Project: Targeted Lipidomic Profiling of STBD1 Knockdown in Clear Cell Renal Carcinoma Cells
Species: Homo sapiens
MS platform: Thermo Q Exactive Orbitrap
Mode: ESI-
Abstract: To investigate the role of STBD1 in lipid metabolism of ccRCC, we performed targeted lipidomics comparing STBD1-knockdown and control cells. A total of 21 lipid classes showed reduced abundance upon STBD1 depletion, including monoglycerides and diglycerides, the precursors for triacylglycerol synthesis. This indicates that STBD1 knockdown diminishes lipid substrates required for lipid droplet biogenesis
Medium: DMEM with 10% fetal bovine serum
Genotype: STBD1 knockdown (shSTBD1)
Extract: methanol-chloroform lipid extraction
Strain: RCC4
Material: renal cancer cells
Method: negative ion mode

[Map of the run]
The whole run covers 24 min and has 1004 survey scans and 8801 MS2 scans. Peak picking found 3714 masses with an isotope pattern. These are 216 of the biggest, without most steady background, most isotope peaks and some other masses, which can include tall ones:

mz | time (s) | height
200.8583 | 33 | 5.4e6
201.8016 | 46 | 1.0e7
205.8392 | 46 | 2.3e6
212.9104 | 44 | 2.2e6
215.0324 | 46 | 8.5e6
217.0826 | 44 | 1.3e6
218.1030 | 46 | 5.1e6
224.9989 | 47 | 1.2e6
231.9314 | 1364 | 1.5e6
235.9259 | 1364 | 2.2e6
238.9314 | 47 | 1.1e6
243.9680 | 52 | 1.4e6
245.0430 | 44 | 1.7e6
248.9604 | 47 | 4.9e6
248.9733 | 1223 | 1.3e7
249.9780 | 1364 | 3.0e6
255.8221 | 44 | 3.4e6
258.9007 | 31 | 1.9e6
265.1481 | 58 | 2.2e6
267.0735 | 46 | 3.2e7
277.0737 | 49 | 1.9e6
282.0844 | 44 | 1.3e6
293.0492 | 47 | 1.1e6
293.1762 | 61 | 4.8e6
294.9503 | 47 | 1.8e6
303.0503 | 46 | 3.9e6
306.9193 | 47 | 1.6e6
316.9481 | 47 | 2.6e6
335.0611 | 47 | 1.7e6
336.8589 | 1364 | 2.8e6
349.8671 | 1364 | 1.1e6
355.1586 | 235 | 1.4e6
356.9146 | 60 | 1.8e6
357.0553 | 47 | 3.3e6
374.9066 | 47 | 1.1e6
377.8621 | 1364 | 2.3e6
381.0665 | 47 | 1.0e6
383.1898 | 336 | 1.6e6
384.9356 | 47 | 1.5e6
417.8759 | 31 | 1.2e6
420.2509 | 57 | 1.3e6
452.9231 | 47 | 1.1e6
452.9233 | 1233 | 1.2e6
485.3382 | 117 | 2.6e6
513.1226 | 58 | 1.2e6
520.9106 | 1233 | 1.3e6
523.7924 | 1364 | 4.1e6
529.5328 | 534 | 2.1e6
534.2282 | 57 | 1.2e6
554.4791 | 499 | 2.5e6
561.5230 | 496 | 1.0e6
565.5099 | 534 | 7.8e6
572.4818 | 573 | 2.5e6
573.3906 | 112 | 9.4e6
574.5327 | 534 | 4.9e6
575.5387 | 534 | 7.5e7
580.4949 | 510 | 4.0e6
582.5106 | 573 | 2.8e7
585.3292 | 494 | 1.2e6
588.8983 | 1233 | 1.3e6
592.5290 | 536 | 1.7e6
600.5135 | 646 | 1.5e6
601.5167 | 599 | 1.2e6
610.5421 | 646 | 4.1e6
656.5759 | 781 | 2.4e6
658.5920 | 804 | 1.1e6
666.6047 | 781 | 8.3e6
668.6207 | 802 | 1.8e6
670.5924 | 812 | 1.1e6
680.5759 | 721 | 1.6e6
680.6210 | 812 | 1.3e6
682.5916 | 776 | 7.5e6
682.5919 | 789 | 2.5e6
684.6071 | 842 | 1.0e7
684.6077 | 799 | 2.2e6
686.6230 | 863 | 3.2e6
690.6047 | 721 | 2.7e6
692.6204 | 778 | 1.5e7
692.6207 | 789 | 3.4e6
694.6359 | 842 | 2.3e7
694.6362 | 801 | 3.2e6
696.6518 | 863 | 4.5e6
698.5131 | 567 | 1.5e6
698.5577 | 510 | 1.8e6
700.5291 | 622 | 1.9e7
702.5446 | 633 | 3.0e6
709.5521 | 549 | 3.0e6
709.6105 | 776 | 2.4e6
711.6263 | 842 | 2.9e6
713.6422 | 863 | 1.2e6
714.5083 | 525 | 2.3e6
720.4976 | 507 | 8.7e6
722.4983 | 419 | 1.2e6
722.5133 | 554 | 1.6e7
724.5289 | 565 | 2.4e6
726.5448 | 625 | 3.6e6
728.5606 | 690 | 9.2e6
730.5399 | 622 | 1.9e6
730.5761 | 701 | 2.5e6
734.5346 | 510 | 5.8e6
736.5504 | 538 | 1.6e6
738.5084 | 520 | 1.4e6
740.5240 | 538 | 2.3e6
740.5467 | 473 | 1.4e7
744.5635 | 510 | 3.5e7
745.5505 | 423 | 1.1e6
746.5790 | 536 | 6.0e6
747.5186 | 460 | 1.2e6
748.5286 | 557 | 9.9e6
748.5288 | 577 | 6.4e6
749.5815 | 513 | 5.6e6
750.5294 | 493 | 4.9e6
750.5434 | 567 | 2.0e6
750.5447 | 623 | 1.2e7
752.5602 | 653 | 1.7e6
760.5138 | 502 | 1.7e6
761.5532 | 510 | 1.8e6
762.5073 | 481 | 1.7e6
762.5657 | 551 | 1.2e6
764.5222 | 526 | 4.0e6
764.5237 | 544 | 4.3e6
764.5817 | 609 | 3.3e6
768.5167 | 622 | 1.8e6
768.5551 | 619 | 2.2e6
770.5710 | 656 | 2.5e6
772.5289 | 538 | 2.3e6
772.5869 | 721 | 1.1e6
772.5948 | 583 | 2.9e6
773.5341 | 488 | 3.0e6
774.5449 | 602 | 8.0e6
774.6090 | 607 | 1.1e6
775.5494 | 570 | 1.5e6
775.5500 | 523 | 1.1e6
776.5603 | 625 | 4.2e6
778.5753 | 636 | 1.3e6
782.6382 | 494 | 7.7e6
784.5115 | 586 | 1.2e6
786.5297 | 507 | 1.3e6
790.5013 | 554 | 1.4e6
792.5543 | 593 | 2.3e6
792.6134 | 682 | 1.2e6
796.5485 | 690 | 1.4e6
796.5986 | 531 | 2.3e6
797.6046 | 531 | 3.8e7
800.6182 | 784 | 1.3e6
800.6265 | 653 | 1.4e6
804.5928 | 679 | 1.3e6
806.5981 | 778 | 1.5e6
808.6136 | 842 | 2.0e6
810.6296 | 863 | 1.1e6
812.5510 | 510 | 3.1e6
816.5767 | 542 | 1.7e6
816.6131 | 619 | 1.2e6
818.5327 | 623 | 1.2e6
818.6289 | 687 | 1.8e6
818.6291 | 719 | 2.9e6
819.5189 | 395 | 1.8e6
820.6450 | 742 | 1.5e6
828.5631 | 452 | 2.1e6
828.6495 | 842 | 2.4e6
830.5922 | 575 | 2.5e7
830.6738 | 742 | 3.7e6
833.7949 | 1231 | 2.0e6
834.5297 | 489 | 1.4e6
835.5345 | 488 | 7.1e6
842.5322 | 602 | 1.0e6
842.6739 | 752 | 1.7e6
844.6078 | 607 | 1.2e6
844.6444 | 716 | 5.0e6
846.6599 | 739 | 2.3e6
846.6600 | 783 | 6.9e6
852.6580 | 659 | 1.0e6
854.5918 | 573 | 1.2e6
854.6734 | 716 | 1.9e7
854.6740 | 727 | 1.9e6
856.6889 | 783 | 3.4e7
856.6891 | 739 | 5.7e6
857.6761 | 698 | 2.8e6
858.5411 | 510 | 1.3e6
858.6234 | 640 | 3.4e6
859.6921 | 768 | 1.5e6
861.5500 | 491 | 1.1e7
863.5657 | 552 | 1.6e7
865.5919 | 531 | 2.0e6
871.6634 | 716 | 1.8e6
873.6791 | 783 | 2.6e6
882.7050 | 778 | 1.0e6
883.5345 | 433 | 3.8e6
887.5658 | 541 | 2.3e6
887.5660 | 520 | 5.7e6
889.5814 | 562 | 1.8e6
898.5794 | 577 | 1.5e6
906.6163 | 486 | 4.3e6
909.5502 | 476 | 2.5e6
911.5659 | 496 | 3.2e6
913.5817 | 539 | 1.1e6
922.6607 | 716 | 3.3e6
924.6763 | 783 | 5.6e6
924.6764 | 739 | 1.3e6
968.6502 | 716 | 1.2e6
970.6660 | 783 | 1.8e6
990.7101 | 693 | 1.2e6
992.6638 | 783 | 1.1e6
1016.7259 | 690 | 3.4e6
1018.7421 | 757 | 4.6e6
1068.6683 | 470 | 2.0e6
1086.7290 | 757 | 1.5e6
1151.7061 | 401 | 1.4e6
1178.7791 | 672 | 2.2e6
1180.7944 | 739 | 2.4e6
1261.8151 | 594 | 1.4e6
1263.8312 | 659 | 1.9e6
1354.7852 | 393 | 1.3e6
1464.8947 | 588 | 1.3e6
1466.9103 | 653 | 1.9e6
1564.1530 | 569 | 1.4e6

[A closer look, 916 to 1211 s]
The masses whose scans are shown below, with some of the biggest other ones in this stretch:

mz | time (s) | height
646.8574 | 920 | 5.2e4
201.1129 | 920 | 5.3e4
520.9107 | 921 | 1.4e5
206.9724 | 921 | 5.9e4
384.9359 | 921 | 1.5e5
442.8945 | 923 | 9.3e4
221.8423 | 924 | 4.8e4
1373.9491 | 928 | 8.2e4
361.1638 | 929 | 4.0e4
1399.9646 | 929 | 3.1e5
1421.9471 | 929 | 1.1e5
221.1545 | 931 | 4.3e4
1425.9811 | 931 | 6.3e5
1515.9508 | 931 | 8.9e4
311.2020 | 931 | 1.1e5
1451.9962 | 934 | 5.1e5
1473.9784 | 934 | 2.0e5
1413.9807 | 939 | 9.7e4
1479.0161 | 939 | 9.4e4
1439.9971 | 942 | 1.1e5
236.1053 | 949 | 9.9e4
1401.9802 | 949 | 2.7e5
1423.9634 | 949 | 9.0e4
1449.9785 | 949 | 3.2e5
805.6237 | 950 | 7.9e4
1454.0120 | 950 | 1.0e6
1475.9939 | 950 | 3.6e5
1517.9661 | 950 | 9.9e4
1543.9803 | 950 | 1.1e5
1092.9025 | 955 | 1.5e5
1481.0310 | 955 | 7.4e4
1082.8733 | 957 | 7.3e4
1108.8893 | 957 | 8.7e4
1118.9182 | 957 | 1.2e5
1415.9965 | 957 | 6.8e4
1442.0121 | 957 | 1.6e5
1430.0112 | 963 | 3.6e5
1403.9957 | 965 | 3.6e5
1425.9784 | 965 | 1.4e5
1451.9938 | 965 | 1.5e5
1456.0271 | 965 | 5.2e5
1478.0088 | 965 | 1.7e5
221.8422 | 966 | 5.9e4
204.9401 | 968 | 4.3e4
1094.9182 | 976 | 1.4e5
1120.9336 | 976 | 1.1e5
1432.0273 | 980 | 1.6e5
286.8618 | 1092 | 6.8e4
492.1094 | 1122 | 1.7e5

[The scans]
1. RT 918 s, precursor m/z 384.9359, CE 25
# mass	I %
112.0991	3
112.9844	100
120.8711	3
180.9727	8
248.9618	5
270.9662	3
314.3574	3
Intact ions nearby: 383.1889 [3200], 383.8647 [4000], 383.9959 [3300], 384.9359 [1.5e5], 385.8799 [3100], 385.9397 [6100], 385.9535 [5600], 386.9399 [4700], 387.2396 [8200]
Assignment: Reads as salt cluster ion (C6O6F9Na2-). Confidence 0.96.

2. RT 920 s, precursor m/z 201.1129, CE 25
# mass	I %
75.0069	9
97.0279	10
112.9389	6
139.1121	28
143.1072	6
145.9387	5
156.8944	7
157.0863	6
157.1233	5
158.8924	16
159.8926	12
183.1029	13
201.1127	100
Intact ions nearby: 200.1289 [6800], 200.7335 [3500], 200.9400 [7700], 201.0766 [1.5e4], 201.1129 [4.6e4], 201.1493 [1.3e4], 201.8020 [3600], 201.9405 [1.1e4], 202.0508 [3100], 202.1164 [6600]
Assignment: Best ion formula, uncertain: C10H17O4-. This scan alone may not settle the call.

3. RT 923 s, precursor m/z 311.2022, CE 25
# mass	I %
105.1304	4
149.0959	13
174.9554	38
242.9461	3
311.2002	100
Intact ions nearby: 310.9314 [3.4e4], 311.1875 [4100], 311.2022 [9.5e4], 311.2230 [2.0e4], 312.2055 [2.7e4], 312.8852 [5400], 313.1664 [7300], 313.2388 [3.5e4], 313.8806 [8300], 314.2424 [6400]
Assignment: Best ion formula, uncertain: C21H27O2-. This scan alone may not settle the call.

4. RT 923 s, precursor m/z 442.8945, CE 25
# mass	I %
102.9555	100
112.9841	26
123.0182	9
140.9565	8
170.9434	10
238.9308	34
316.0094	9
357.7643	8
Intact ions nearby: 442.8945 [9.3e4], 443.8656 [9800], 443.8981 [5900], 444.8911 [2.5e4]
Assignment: Likely inorganic or metal-containing ion. Confidence 0.80.

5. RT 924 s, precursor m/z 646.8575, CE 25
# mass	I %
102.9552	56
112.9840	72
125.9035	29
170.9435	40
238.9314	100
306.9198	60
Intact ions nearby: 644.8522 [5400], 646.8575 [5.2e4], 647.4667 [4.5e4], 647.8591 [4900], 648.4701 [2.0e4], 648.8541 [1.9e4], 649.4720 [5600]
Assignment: Likely inorganic or metal-containing ion. Confidence 0.80.

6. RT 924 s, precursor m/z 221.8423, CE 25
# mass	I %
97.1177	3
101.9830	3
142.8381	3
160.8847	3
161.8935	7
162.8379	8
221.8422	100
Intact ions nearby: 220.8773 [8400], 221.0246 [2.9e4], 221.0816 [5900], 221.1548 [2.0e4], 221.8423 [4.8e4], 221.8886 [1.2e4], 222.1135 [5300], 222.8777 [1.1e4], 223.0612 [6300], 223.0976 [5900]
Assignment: Likely inorganic or metal-containing ion. Confidence 0.80.

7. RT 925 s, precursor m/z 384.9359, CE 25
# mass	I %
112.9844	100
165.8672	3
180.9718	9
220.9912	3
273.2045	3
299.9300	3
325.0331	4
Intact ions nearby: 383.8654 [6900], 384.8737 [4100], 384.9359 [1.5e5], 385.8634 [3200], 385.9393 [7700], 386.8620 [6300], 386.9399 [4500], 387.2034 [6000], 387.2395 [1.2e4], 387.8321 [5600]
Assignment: Likely inorganic or metal-containing ion. Confidence 0.65.

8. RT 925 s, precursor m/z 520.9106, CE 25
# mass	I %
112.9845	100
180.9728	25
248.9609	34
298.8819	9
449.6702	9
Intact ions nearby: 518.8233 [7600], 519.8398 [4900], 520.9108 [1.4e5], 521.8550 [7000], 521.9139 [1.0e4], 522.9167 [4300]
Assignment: Likely inorganic or metal-containing ion. Confidence 0.80.

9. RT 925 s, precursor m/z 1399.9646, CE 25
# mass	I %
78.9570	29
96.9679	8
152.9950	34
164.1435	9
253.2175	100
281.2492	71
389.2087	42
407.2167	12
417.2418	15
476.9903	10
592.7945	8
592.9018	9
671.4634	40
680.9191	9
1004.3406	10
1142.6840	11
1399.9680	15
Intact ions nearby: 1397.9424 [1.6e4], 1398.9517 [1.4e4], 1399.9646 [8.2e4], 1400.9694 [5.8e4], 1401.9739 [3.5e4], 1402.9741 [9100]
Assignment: Best ion formula, uncertain: C77H141O17P2-. This scan alone may not settle the call. Confidence 0.69.
Annotated peaks:
  152.9950: C3H6O5P-
  253.2175: C16H29O2-
  281.2492: C18H33O2-
  389.2087: C19H34O6P-
  417.2418: C21H38O6P-
  1399.9680: C77H141O17P2- precursor

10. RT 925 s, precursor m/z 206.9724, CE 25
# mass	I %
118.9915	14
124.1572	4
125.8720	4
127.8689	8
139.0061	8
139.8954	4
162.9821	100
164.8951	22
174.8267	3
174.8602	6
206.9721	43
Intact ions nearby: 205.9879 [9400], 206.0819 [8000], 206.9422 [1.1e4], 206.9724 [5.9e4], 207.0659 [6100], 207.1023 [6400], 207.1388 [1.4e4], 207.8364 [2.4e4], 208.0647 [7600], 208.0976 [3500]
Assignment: Likely inorganic or metal-containing ion. Confidence 0.80.

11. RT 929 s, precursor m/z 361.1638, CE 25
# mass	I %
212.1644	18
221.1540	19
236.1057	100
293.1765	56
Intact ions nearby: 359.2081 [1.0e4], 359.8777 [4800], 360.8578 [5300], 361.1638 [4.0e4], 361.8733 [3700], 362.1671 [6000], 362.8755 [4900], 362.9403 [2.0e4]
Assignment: Best ion formula, uncertain: C18H26NaO6-. This ion alone may not settle the call. Confidence 0.53.
Annotated peaks:
  221.1540: C14H21O2-
  236.1057: C13H16O4-•
  293.1765: C17H25O4- (loss of CHNaO2)

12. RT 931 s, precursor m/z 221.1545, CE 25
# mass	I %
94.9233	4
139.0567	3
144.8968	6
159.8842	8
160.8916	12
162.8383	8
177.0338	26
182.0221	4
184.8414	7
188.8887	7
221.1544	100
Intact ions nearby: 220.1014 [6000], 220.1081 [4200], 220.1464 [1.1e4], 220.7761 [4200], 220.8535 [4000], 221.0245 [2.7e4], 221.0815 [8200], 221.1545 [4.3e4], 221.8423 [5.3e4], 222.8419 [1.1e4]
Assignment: Ion formula C14H21O2-; adduct and structure open. May be an in-source fragment. The spectrum may be mixed.

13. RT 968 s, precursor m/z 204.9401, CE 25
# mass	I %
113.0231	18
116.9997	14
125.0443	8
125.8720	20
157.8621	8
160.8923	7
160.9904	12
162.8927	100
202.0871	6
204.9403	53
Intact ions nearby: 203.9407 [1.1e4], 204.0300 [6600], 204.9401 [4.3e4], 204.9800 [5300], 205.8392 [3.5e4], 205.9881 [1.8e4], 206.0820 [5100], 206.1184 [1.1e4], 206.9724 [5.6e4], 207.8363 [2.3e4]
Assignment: Likely inorganic or metal-containing ion. Confidence 0.80.

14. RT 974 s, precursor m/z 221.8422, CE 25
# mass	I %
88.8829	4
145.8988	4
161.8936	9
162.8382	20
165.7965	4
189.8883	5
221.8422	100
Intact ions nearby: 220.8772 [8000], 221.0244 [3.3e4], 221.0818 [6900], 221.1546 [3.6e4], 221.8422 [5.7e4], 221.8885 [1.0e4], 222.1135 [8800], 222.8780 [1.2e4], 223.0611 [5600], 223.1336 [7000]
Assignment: Likely inorganic or metal-containing ion. Confidence 0.80.

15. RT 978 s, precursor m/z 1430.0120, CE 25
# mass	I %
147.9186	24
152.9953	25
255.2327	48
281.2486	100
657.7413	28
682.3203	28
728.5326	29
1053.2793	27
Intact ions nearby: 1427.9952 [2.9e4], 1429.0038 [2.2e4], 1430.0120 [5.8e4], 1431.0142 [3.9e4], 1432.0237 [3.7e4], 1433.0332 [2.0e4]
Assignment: Tentatively the lipid CL 70:3 (C79H148O17P2, [M-H]-). Confidence 0.62.
Annotated peaks:
  152.9953: C3H6O5P-
  255.2327: C16H31O2-
  281.2486: C18H33O2-

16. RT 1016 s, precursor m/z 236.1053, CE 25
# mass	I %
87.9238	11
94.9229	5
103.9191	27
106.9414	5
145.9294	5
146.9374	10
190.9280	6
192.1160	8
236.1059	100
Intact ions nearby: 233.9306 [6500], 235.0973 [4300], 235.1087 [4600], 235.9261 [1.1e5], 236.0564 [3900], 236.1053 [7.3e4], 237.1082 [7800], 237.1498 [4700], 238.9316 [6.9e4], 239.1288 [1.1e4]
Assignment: Likely inorganic or metal-containing ion. Confidence 0.80. The spectrum may be mixed.

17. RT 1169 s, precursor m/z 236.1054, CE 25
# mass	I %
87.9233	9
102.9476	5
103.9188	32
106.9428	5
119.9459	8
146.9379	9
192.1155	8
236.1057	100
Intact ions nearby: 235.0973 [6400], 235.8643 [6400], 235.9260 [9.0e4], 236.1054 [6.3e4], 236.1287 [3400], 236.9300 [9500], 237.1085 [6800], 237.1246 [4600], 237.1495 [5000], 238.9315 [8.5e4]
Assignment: Likely inorganic or metal-containing ion. Confidence 0.80. The spectrum may be mixed.

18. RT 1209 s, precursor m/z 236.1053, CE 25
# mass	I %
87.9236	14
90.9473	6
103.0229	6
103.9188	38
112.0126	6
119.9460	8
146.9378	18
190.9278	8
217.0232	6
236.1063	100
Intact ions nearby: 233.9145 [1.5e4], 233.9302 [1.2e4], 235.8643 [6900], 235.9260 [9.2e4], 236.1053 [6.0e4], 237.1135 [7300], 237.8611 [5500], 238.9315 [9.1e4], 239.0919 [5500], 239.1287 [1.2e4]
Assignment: Likely inorganic or metal-containing ion. Confidence 0.80. The spectrum may be mixed.

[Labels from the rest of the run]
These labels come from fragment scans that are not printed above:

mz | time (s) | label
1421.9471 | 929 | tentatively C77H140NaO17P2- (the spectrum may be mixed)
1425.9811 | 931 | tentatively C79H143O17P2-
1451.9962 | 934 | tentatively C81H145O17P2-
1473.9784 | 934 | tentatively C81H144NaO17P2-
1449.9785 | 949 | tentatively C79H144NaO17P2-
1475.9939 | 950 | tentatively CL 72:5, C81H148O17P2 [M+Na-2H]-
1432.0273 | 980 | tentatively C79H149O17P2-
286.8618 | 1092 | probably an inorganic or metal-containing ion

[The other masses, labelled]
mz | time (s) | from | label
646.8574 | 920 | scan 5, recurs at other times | probably an inorganic or metal-containing ion (perhaps background, or a peak's tail)
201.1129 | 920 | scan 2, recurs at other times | tentatively C10H17O4- (perhaps background, or a peak's tail)
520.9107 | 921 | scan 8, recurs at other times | probably an inorganic or metal-containing ion (perhaps background, or a peak's tail)
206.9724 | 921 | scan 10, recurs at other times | probably an inorganic or metal-containing ion (perhaps background, or a peak's tail)
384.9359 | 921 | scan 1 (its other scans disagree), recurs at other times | probably a salt cluster ion (perhaps background, or a peak's tail)
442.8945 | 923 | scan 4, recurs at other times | probably an inorganic or metal-containing ion (perhaps background, or a peak's tail)
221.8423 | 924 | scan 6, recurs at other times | probably an inorganic or metal-containing ion (perhaps background, or a peak's tail)
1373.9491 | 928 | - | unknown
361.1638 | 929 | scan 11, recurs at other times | tentatively C18H26NaO6- (perhaps background, or a peak's tail)
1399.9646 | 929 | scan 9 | tentatively C77H141O17P2-
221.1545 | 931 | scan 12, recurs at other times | probably C14H21O2- (the spectrum may be mixed) (perhaps background, or a peak's tail)
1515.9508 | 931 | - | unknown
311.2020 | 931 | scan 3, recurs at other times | tentatively C21H27O2- (perhaps background, or a peak's tail)
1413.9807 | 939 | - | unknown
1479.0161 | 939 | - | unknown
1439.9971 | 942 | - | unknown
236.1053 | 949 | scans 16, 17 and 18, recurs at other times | probably an inorganic or metal-containing ion (perhaps background, or a peak's tail)
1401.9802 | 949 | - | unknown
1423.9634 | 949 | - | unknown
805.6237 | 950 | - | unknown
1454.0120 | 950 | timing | probably [M-H]- of the molecule that gives 1475.9939 (tentatively CL 72:5)
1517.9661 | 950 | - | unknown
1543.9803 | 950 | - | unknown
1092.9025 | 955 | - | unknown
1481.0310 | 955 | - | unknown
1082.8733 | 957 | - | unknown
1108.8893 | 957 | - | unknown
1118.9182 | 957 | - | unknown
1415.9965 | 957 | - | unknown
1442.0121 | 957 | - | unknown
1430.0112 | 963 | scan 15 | tentatively CL 70:3, C79H148O17P2 [M-H]-
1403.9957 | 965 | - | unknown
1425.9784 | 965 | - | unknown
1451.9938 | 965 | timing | probably [M+Na-2H]- of the molecule that gives 1430.0112 (tentatively CL 70:3)
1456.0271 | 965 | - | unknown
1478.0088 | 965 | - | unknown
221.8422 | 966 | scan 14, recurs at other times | probably an inorganic or metal-containing ion (perhaps background, or a peak's tail)
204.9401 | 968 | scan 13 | probably an inorganic or metal-containing ion
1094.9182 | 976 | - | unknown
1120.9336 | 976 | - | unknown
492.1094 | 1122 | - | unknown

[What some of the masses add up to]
- At 950 s, 2 masses probably come from one molecule, tentatively CL 72:5 (C81H148O17P2): 1475.9939 [M+Na-2H]- and 1454.0120 [M-H]-.
- At 963 s, 2 masses probably come from one molecule, tentatively CL 70:3 (C79H148O17P2): 1430.0112 [M-H]- and 1451.9938 [M+Na-2H]-.